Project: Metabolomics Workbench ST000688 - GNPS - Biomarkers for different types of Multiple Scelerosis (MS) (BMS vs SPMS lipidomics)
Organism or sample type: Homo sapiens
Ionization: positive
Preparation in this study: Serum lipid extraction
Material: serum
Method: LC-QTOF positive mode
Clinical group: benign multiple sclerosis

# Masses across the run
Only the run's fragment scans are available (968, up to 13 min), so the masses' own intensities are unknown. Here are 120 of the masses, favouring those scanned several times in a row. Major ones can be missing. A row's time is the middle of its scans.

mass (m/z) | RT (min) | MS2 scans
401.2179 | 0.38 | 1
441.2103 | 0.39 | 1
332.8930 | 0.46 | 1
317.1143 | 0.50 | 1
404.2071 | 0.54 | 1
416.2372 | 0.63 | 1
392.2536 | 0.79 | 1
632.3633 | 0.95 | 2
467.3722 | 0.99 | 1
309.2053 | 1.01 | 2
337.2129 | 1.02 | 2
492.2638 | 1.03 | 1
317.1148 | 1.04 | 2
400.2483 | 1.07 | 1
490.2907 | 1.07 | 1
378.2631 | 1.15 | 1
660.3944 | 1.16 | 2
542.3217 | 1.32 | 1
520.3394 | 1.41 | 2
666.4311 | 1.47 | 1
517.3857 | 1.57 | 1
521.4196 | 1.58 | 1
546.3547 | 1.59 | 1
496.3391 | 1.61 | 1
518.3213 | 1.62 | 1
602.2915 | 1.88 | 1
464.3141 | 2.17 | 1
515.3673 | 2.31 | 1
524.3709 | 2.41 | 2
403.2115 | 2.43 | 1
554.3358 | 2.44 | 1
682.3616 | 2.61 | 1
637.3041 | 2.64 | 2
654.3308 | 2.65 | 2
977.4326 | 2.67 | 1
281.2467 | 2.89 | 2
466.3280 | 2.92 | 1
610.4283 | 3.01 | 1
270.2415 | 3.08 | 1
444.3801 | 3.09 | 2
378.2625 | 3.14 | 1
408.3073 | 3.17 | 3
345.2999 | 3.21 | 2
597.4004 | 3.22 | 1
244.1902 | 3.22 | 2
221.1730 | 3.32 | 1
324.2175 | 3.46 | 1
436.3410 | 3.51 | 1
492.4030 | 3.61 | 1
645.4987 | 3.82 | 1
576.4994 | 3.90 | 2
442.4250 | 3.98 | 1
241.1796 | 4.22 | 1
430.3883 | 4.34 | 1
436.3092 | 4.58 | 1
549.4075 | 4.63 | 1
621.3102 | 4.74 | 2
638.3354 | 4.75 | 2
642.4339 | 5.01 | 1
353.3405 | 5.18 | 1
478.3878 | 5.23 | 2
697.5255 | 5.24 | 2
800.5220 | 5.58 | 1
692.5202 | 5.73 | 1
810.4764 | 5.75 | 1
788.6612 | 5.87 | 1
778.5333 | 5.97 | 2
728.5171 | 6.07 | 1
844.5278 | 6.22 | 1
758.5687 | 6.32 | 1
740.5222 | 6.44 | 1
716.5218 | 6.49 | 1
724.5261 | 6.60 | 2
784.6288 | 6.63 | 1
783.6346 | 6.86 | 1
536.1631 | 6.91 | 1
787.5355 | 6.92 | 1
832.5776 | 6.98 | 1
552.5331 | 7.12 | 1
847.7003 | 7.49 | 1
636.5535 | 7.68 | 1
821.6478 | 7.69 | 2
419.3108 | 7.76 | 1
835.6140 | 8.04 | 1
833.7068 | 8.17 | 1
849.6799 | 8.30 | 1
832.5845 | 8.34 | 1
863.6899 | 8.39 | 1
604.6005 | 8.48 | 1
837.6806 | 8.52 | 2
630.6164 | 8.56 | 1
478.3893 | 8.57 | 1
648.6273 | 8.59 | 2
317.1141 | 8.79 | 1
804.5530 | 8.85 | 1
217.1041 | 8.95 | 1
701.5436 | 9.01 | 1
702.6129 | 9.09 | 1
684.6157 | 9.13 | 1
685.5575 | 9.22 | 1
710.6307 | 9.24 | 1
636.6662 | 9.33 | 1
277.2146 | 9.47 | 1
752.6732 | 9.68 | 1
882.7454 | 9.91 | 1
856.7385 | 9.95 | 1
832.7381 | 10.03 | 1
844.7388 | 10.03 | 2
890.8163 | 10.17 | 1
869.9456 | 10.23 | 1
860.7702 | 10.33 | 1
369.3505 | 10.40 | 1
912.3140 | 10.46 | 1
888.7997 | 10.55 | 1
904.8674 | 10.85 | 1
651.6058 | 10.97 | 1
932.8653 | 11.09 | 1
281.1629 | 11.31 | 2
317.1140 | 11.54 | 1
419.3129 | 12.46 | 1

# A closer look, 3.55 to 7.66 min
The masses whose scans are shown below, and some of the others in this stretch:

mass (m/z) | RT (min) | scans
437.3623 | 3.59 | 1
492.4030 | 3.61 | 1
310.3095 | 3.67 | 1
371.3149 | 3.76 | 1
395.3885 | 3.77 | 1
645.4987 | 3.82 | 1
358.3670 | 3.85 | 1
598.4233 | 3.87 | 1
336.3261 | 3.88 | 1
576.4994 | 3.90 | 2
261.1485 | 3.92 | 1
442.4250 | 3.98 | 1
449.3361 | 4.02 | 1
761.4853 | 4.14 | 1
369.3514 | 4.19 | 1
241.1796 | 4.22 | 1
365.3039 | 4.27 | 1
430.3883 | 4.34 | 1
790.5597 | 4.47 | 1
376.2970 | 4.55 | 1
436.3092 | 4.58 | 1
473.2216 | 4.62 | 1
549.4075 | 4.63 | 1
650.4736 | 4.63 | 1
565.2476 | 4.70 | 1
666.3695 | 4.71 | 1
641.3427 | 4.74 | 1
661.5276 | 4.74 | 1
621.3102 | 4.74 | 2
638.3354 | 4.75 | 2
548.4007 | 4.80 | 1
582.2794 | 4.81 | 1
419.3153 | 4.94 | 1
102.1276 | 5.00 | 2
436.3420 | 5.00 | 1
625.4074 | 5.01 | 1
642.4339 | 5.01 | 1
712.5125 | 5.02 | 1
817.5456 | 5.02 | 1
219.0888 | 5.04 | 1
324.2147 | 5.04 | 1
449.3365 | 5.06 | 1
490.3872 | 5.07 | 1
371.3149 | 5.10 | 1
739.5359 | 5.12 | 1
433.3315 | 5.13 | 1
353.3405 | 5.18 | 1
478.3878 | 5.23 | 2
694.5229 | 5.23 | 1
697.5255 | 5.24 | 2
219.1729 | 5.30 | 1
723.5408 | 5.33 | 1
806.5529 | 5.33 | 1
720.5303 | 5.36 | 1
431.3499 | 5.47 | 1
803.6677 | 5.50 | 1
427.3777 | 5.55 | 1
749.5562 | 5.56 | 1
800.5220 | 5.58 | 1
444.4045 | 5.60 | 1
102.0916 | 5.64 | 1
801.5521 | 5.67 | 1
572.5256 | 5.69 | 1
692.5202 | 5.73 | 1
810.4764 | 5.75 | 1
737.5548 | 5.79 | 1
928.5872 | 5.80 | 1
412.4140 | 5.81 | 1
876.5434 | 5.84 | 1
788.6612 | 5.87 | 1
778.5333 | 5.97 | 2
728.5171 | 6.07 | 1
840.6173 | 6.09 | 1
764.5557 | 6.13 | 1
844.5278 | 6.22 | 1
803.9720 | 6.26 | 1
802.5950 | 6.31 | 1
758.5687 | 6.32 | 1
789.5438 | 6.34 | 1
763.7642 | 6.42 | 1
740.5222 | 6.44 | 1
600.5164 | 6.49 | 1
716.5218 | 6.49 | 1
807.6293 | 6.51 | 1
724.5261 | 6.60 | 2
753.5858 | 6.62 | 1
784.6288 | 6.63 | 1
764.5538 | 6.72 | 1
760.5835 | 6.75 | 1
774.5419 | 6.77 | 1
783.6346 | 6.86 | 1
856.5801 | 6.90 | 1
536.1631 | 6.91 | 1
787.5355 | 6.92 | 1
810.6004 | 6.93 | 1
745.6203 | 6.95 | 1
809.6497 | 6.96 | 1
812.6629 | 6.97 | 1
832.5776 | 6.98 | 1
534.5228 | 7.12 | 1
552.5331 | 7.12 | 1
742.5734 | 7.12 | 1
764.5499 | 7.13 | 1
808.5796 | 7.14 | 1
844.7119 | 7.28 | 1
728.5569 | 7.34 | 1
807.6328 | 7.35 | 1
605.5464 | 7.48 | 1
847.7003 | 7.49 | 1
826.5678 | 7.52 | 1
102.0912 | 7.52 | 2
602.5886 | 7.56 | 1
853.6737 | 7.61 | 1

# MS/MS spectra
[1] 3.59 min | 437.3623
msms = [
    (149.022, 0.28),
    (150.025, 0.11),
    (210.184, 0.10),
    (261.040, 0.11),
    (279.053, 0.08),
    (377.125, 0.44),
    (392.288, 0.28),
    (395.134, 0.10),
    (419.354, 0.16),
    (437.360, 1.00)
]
No confident match or formula.

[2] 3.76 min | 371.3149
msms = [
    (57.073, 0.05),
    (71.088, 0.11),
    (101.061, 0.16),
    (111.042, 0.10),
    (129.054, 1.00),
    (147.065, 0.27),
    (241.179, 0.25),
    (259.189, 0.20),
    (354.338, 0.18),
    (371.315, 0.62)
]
[M+H]+ of C22H42O4; best candidate, uncertain: Di(2-ethylhexyl) adipate, CCCCC(CC)COC(=O)CCCCC(=O)OCC(CC)CCCC. Class: Fatty Acyls. This scan alone may not settle the call.
Ranked candidates for C22H42O4 [M+H]+: Di(2-ethylhexyl) adipate, CCCCC(CC)COC(=O)CCCCC(=O)OCC(CC)CCCC 65%; Dioctyl adipate, CCCCCCCCOC(=O)CCCCC(=O)OCCCCCCCC 9%; other 26%
Annotated peaks: 129.054 C6H9O3+; 147.065 C6H11O4+; 241.179 C14H25O3+ loss of C8H18O; 259.189 C14H27O4+ loss of C8H16; 371.315 C22H43O4+ precursor

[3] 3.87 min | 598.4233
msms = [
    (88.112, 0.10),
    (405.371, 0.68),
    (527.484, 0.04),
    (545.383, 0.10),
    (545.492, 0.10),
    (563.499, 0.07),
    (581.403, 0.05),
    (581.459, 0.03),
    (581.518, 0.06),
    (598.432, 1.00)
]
Small ions: 88.112 C5H14N+. Candidate ion formulas, none certain: C40H56NO3+ 0.15.

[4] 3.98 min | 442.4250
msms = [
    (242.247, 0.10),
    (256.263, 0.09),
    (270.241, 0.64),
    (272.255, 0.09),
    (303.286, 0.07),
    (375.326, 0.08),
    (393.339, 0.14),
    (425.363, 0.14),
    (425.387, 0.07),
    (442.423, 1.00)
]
Ion formula probably C27H56NO3+. This scan alone may not settle the call.
Annotated peaks: 242.247 C15H32NO+; 256.263 C16H34NO+ loss of C11H22O2; 270.241 C16H32NO2+ loss of C11H24O; 442.423 C27H56NO3+ precursor

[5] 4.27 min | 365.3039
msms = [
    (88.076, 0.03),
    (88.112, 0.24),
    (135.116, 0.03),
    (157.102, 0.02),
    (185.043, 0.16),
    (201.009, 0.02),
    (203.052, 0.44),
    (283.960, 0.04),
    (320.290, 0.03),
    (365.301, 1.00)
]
Small ions: 88.112 C5H14N+, 88.076 C4H10NO+.

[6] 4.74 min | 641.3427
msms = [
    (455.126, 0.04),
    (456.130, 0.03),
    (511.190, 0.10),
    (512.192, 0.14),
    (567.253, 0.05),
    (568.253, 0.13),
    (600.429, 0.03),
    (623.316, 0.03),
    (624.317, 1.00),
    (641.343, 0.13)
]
Mass differences fit NH3 to 624.317.

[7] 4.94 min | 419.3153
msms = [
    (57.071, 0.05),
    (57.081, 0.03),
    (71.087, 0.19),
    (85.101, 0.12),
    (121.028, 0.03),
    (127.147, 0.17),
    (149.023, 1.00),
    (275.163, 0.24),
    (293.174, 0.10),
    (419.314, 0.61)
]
Likely Diisononyl phthalate, CC(C)CCCCCCOC(=O)c1ccccc1C(=O)OCCCCCCC(C)C or a close isomer (C26H42O4, [M+H]+).
Annotated peaks: 85.101 C6H13+; 127.147 C9H19+; 149.023 C8H5O3+; 275.163 C17H23O3+ loss of C9H20O; 293.174 C17H25O4+ loss of C9H18; 419.314 C26H43O4+ precursor

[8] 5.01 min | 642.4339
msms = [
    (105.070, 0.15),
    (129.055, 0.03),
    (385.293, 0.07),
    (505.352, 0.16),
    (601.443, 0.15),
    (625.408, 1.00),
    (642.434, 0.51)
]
Mass differences fit NH3 to 625.408. Candidate ion formulas, none certain: C38H60NO7+ 0.67. The first would be C38H56O7 as [M+NH4]+. If C38H60NO7+: peaks explained: 625.408 C38H57O7+, 505.352 C30H49O6+, 385.293 C22H41O5+, 105.070 C8H9+.

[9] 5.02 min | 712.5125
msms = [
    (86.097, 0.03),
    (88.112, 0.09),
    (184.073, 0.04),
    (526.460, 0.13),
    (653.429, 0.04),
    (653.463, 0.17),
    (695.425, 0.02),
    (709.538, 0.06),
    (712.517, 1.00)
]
Small ions: 88.112 C5H14N+, 86.097 C5H12N+. Candidate ion formulas, none certain: C43H70NO7+ 0.19.

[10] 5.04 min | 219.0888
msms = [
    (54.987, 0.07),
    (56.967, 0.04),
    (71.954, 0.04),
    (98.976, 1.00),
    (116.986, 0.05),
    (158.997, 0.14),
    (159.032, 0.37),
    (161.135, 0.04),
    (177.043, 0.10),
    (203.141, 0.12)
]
Likely metal adduct ion.

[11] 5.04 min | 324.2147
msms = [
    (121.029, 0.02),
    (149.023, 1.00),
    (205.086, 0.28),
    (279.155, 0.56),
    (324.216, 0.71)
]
Ion formula probably C18H30NO4+. Class: Benzene and substituted derivatives. This scan alone may not settle the call.
Ranked candidates for C18H26O4 [M+NH4]+: Dipentyl phthalate, CCCCCOC(=O)c1ccccc1C(=O)OCCCCC 28%; other 72%
Annotated peaks: 149.023 C8H5O3+; 324.216 C18H30NO4+ precursor

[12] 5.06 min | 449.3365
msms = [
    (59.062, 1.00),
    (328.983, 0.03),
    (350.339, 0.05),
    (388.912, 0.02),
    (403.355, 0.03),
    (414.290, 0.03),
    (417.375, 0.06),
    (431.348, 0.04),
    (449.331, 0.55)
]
Ion formula probably C26H45N2O4+. This scan alone may not settle the call.

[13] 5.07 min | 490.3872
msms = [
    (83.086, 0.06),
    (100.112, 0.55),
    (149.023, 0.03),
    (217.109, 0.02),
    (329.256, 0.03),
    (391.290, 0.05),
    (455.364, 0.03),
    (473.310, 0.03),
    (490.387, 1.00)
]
C30H52NO4+; most likely C30H51NO4 as [M+H]+. No structure assigned.
Annotated peaks: 83.086 C6H11+; 100.112 C6H14N+; 149.023 C8H5O3+; 490.387 C30H52NO4+ precursor

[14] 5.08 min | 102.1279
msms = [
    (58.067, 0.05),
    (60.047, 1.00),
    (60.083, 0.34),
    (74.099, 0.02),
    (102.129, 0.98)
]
Ion formula probably C6H16N+.

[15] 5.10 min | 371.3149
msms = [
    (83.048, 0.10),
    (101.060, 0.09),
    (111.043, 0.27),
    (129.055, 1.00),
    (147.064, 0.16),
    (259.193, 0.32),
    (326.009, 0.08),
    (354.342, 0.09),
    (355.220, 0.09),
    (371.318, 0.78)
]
[M+H]+ of C22H42O4, probably Di(2-ethylhexyl) adipate, CCCCC(CC)COC(=O)CCCCC(=O)OCC(CC)CCCC. This scan alone may not settle the call.
Ranked candidates for C22H42O4 [M+H]+: Di(2-ethylhexyl) adipate, CCCCC(CC)COC(=O)CCCCC(=O)OCC(CC)CCCC 84%; Dioctyl adipate, CCCCCCCCOC(=O)CCCCC(=O)OCCCCCCCC 3%; other 13%
Annotated peaks: 83.048 C5H7O+; 101.060 C5H9O2+; 111.043 C6H7O2+; 129.055 C6H9O3+; 147.064 C6H11O4+; 371.318 C22H43O4+ precursor

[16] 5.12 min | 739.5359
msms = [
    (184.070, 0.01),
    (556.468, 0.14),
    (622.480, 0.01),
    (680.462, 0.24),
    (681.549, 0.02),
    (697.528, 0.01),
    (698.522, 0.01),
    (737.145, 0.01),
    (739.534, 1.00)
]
Probably SM 34:2;O3, C39H77N2O7P, as [M+Na]+.
Annotated peaks: 680.462 C36H68NNaO7P+ loss of C3H9N; 739.534 C39H77N2NaO7P+ precursor

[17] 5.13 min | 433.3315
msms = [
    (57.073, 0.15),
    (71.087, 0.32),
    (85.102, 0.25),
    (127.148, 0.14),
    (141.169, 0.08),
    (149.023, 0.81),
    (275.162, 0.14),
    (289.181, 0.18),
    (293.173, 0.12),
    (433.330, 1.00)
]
C27H45O4+; most likely C27H44O4 as [M+H]+. No structure assigned.
Annotated peaks: 85.102 C6H13+; 127.148 C9H19+; 149.023 C8H5O3+; 275.162 C17H23O3+ loss of C10H22O; 289.181 C18H25O3+ loss of C9H20O; 293.173 C17H25O4+ loss of C10H20; 433.330 C27H45O4+ precursor

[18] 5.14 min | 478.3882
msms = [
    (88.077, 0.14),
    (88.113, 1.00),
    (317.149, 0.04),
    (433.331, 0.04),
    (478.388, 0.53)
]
Ion formula probably C29H52NO4+.
Annotated peaks: 88.113 C5H14N+; 478.388 C29H52NO4+ precursor

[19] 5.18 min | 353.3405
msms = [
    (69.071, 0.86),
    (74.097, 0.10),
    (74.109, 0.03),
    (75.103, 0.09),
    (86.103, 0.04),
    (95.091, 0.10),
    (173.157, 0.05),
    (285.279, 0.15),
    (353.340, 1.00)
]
C23H45O2+; most likely C23H44O2 as [M+H]+. No structure assigned. This scan alone may not settle the call.
Ranked candidates for C23H44O2 [M+H]+: 3-methylbut-3-enyl octadecanoate, C=C(C)CCOC(=O)CCCCCCCCCCCCCCCCC 32%; other 68%
Annotated peaks: 69.071 C5H9+; 285.279 C18H37O2+ loss of C5H8; 353.340 C23H45O2+ precursor

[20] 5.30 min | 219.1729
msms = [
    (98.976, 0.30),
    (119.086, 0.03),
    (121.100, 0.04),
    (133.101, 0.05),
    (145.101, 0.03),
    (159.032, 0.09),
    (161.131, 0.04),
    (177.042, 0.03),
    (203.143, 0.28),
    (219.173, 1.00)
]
The ion is C15H23O+.

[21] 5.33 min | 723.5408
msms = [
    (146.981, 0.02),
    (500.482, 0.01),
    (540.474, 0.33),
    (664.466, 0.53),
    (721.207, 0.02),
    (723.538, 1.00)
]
A weak lead: SM 34:2;O2, C39H77N2O6P, [M+Na]+.
Annotated peaks: 664.466 C36H68NNaO6P+ loss of C3H9N; 723.538 C39H77N2NaO6P+ precursor

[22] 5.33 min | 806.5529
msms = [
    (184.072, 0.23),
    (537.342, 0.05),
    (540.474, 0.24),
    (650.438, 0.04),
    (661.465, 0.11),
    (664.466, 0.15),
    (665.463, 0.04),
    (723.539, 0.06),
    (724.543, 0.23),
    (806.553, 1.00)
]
Ion formula probably C42H81NO11P+.
Annotated peaks: 184.072 C5H15NO4P+; 650.438 C33H65NO9P+ loss of C9H16O2; 806.553 C42H81NO11P+ precursor

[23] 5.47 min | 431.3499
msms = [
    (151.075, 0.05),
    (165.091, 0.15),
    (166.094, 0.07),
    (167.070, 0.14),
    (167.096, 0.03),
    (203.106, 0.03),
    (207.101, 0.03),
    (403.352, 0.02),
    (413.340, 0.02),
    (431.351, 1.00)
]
Mass differences fit H2O to 413.340. Candidate ion formulas, none certain: C23H47N2O5+ 0.12.

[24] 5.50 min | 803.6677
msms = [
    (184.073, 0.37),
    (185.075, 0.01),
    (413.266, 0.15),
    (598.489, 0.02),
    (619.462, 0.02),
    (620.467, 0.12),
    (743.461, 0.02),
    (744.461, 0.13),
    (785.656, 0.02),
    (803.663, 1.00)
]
Ion formula probably C45H92N2O7P+. This scan alone may not settle the call.
Annotated peaks: 184.073 C5H15NO4P+; 620.467 C33H67NO7P+ loss of C12H25N; 785.656 C45H90N2O6P+ loss of H2O; 803.663 C45H92N2O7P+ precursor

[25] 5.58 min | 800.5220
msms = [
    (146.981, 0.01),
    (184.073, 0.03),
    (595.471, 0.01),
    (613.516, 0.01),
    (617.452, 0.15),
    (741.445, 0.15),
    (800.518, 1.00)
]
A weak lead: PC 36:6, C44H76NO8P, [M+Na]+.
Annotated peaks: 146.981 C2H5NaO4P+; 741.445 C41H67NaO8P+ loss of C3H9N; 800.518 C44H76NNaO8P+ precursor

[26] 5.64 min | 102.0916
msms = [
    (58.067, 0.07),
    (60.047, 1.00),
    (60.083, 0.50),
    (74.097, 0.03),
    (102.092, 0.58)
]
Ion formula probably C5H12NO+.

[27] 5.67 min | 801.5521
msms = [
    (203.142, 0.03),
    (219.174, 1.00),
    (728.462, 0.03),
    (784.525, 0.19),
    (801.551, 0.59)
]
[M+NH4]+ of C48H69N3O6; best candidate, uncertain: Irganox 3114, CC(C)(C)c1cc(Cn2c(=O)n(Cc3cc(C(C)(C)C)c(O)c(C(C)(C)C)c3)c(=O)n(Cc3cc(C(C)(C)C)c(O)c(C(C)(C)C)c3)c2=O)cc(C(C)(C)C)c1O.
Ranked candidates for C48H69N3O6 [M+NH4]+: Irganox 3114, CC(C)(C)c1cc(Cn2c(=O)n(Cc3cc(C(C)(C)C)c(O)c(C(C)(C)C)c3)c(=O)n(Cc3cc(C(C)(C)C)c(O)c(C(C)(C)C)c3)c2=O)cc(C(C)(C)C)c1O 65%; other 35%
Annotated peaks: 219.174 C15H23O+; 784.525 C48H70N3O6+ loss of NH3; 801.551 C48H73N4O6+ precursor

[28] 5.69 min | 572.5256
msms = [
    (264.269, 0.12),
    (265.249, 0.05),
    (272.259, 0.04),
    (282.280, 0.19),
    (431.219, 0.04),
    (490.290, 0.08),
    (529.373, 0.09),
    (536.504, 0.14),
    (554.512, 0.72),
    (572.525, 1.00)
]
C34H70NO5+; most likely C34H69NO5 as [M+H]+. No structure assigned.
Annotated peaks: 264.269 C18H34N+; 272.259 C16H34NO2+; 282.280 C18H36NO+; 536.504 C34H66NO3+ loss of 2 H2O; 554.512 C34H68NO4+ loss of H2O; 572.525 C34H70NO5+ precursor

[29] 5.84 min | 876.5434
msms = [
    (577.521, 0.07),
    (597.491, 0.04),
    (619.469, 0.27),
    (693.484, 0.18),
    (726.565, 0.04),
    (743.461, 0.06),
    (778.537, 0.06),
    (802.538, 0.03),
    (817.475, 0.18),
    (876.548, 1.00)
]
Ion formula probably C50H80NNaO8P+. This scan alone may not settle the call.
Annotated peaks: 817.475 C47H71NaO8P+ loss of C3H9N; 876.548 C50H80NNaO8P+ precursor

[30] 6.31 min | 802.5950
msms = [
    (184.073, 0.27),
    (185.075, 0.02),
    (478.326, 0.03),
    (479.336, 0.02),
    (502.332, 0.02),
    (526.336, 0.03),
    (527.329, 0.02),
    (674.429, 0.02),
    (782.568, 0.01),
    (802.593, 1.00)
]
Probably PC 36:2;O, C44H84NO9P, as [M+H]+. This scan alone may not settle the call.
Annotated peaks: 184.073 C5H15NO4P+; 478.326 C24H49NO6P+; 479.336 C28H47O6+; 802.593 C44H85NO9P+ precursor

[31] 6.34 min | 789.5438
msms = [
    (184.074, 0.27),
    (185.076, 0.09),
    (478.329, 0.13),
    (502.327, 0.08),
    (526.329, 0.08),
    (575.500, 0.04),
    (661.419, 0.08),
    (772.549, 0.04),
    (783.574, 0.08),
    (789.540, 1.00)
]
A weak lead: PS 36:2, C42H78NO10P, [M+H]+. The selected precursor is its M+1 isotope peak.

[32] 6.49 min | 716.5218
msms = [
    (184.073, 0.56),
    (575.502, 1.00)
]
Ion formula probably C39H75NO8P+.
Annotated peaks: 184.073 C5H15NO4P+; 575.502 C37H67O4+ loss of C2H8NO4P

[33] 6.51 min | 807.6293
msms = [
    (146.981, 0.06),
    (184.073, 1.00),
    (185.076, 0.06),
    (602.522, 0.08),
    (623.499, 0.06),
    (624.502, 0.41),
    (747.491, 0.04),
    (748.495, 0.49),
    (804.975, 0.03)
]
A weak lead: SM 42:5;O2, C47H87N2O6P, [M+H]+.
Annotated peaks: 184.073 C5H15NO4P+

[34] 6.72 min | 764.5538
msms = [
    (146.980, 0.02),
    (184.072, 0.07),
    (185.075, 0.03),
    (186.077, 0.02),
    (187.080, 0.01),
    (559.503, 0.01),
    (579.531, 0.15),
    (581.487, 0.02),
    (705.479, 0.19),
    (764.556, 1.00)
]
Probably PC O-34:3, C42H80NO7P, as [M+Na]+. Another ion of the same compound would help confirm this.
Annotated peaks: 186.077 C8H12NO4+; 705.479 C39H71NaO7P+ loss of C3H9N; 764.556 C42H80NNaO7P+ precursor

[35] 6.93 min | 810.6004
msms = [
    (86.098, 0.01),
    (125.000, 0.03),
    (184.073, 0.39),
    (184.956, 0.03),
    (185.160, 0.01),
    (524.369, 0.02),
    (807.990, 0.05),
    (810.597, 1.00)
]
Lipid: PC 38:4 (C46H84NO8P, [M+H]+).
Annotated peaks: 125.000 C2H6O4P+; 184.073 C5H15NO4P+; 524.369 C26H55NO7P+; 810.597 C46H85NO8P+ precursor

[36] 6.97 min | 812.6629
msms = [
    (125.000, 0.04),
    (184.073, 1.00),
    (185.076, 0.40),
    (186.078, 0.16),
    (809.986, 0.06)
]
Ion formula probably C46H91N3O6P+. Another ion of the same compound would help confirm this.
Annotated peaks: 184.073 C5H15NO4P+

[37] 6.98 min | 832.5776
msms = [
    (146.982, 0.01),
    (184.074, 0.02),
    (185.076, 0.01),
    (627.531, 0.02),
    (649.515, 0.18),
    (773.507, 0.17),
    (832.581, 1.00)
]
Elutes with scan 35, and together they fit one molecule, C46H84NO8P, as [M+H]+ there and [M+Na]+ here. So this ion is probably C46H84NNaO8P+.
Annotated peaks: 146.982 C2H5NaO4P+; 773.507 C43H75NaO8P+ loss of C3H9N; 832.581 C46H84NNaO8P+ precursor

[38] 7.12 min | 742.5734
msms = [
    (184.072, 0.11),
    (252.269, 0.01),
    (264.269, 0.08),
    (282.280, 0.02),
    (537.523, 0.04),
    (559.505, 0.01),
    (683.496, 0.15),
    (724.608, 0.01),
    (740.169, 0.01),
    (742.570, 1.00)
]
A weak lead: PC O-34:3, C42H80NO7P, [M+H]+.
Annotated peaks: 184.072 C5H15NO4P+; 252.269 C17H34N+; 264.269 C18H34N+; 282.280 C18H36NO+; 537.523 C35H69O3+; 559.505 C37H67O3+ loss of C5H14NO4P; 683.496 C39H72O7P+ loss of C3H9N; 742.570 C42H81NO7P+ precursor

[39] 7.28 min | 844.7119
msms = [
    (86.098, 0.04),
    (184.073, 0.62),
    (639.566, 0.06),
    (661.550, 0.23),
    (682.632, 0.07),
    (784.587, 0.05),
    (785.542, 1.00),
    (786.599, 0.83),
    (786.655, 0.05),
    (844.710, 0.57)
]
Ion formula probably C49H99NO7P+.

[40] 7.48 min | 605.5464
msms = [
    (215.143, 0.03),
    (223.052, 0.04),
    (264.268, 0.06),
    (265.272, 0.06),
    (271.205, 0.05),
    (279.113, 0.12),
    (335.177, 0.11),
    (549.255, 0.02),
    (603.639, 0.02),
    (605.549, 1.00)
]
Not annotated.

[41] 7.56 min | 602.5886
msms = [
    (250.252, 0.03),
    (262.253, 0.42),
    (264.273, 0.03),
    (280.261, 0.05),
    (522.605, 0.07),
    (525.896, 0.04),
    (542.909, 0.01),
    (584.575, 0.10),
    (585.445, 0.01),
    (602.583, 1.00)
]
Candidate ion formulas, none certain: C40H76NO2+ 0.91. If C40H76NO2+: peaks explained: 584.575 C40H74NO+, 262.253 C18H32N+, 250.252 C17H32N+.

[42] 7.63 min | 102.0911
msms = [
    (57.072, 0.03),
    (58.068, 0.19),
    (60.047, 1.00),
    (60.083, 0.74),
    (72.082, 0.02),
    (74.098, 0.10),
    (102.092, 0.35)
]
Ion formula probably C5H12NO+.

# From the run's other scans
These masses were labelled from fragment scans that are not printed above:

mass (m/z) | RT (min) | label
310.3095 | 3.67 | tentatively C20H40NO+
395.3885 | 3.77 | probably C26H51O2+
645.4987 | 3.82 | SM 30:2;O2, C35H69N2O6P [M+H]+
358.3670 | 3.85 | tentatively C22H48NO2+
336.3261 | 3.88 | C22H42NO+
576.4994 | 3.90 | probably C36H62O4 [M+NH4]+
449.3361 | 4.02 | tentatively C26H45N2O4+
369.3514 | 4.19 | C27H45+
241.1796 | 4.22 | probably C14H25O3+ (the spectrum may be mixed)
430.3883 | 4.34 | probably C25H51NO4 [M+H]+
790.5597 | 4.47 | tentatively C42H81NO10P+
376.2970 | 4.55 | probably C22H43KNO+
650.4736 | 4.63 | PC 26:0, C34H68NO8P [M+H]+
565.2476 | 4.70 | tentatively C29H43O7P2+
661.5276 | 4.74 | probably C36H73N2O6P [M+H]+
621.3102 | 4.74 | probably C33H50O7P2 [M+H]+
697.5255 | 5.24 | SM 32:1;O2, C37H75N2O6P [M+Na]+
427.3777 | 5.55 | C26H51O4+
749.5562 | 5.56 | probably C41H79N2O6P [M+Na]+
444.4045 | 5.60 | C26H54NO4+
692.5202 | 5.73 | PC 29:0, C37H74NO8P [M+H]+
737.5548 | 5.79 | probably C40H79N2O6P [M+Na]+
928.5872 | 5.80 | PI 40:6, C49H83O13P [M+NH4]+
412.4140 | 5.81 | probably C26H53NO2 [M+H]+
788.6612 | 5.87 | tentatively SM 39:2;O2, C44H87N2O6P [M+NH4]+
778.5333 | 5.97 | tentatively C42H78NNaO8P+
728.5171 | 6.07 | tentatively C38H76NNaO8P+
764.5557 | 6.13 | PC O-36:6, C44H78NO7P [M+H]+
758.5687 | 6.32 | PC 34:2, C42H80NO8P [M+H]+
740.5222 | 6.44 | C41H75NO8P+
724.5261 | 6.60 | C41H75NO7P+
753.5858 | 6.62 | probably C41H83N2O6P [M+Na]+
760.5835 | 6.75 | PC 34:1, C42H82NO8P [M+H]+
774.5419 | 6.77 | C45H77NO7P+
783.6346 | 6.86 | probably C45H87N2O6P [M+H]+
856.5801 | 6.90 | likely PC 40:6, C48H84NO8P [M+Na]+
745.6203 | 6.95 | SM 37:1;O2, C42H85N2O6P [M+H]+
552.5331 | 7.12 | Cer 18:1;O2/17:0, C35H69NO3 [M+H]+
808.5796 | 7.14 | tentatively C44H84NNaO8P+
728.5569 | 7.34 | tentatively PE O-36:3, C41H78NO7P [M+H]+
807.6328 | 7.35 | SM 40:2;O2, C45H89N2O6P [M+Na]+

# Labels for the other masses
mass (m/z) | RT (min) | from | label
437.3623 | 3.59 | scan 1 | no label
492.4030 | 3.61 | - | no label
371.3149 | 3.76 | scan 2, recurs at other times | tentatively Di(2-ethylhexyl) adipate, C22H42O4 [M+H]+, usually a lab contaminant (perhaps background, or a peak's tail)
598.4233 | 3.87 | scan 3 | no label
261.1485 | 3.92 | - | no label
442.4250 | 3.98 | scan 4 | tentatively C27H56NO3+
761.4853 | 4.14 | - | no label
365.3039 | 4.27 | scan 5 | no label
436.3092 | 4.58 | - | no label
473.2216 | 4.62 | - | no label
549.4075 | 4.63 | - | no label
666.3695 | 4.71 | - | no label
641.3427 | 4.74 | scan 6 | no label
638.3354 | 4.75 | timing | probably [M+NH4]+ of the molecule that gives 621.3102 (C33H50O7P2)
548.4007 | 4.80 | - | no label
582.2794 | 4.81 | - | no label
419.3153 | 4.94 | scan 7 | likely Diisononyl phthalate or an isomer, C26H42O4 [M+H]+, usually a lab contaminant
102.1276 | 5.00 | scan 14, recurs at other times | tentatively C6H16N+ (perhaps background, or a peak's tail)
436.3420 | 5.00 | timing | probably [M+NH4]+ of the molecule that gives 419.3153 (likely Diisononyl phthalate or an isomer), usually a lab contaminant
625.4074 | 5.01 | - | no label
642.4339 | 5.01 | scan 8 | no label
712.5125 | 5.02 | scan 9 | no label
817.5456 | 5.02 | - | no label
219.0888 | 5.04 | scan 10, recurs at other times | probably a metal adduct ion (perhaps background, or a peak's tail)
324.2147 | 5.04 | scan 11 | tentatively C18H30NO4+
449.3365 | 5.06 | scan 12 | tentatively C26H45N2O4+
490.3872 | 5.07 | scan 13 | probably C30H51NO4 [M+H]+
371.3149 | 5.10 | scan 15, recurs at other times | likely Di(2-ethylhexyl) adipate, C22H42O4 [M+H]+, usually a lab contaminant (perhaps background, or a peak's tail)
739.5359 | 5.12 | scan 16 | likely SM 34:2;O3, C39H77N2O7P [M+Na]+
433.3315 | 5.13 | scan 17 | probably C27H44O4 [M+H]+
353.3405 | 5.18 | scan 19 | probably C23H44O2 [M+H]+
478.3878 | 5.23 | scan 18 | tentatively C29H52NO4+
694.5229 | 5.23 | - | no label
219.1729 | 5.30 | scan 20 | probably C15H23O+
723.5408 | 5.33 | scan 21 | tentatively SM 34:2;O2, C39H77N2O6P [M+Na]+
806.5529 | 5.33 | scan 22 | tentatively C42H81NO11P+
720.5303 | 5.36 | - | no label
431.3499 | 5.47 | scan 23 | no label
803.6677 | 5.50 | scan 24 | tentatively C45H92N2O7P+
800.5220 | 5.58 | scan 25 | tentatively PC 36:6, C44H76NO8P [M+Na]+
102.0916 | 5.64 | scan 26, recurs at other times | tentatively C5H12NO+ (perhaps background, or a peak's tail)
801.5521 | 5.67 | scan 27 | tentatively Irganox 3114, C48H69N3O6 [M+NH4]+, usually a lab contaminant
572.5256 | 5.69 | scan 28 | probably C34H69NO5 [M+H]+
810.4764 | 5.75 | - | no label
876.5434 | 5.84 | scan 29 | tentatively C50H80NNaO8P+
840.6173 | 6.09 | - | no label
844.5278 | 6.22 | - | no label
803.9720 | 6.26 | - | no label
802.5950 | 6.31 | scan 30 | likely PC 36:2;O, C44H84NO9P [M+H]+
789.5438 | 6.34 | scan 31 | perhaps an isotope peak of C42H79NO10P+
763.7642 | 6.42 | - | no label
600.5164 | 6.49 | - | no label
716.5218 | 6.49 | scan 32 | tentatively C39H75NO8P+
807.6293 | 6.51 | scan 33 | tentatively SM 42:5;O2, C47H87N2O6P [M+H]+
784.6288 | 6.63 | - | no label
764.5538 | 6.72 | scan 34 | likely PC O-34:3, C42H80NO7P [M+Na]+
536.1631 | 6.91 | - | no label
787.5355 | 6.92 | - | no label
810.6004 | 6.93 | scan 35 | PC 38:4, C46H84NO8P [M+H]+
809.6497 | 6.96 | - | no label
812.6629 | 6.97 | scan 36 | tentatively C46H91N3O6P+
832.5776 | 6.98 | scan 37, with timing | probably [M+Na]+ of the molecule that gives 810.6004 (PC 38:4)
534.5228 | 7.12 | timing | probably [M+H-H2O]+ of the molecule that gives 552.5331 (Cer 18:1;O2/17:0)
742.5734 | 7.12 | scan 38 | tentatively PC O-34:3, C42H80NO7P [M+H]+
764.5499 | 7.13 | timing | probably [M+Na]+ of the molecule that gives 742.5734 (tentatively PC O-34:3)
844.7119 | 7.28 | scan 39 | tentatively C49H99NO7P+
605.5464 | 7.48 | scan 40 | no label
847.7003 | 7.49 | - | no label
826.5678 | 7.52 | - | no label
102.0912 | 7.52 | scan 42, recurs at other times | tentatively C5H12NO+ (perhaps background, or a peak's tail)
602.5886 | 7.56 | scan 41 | no label
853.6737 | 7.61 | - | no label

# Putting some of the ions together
- At 4.74 min, 2 masses probably come from one molecule, C33H50O7P2: 621.3102 [M+H]+ and 638.3354 [M+NH4]+.
- At 4.94 min, 2 masses probably come from one molecule, likely Diisononyl phthalate or an isomer (C26H42O4), usually a lab contaminant: 419.3153 [M+H]+ and 436.3420 [M+NH4]+.
- At 6.93 min, 2 masses probably come from one molecule, PC 38:4 (C46H84NO8P): 810.6004 [M+H]+ and 832.5776 [M+Na]+.
- At 7.12 min, 2 masses probably come from one molecule, Cer 18:1;O2/17:0 (C35H69NO3): 552.5331 [M+H]+ and 534.5228 [M+H-H2O]+.
- At 7.12 min, 2 masses probably come from one molecule, tentatively PC O-34:3 (C42H80NO7P): 742.5734 [M+H]+ and 764.5499 [M+Na]+.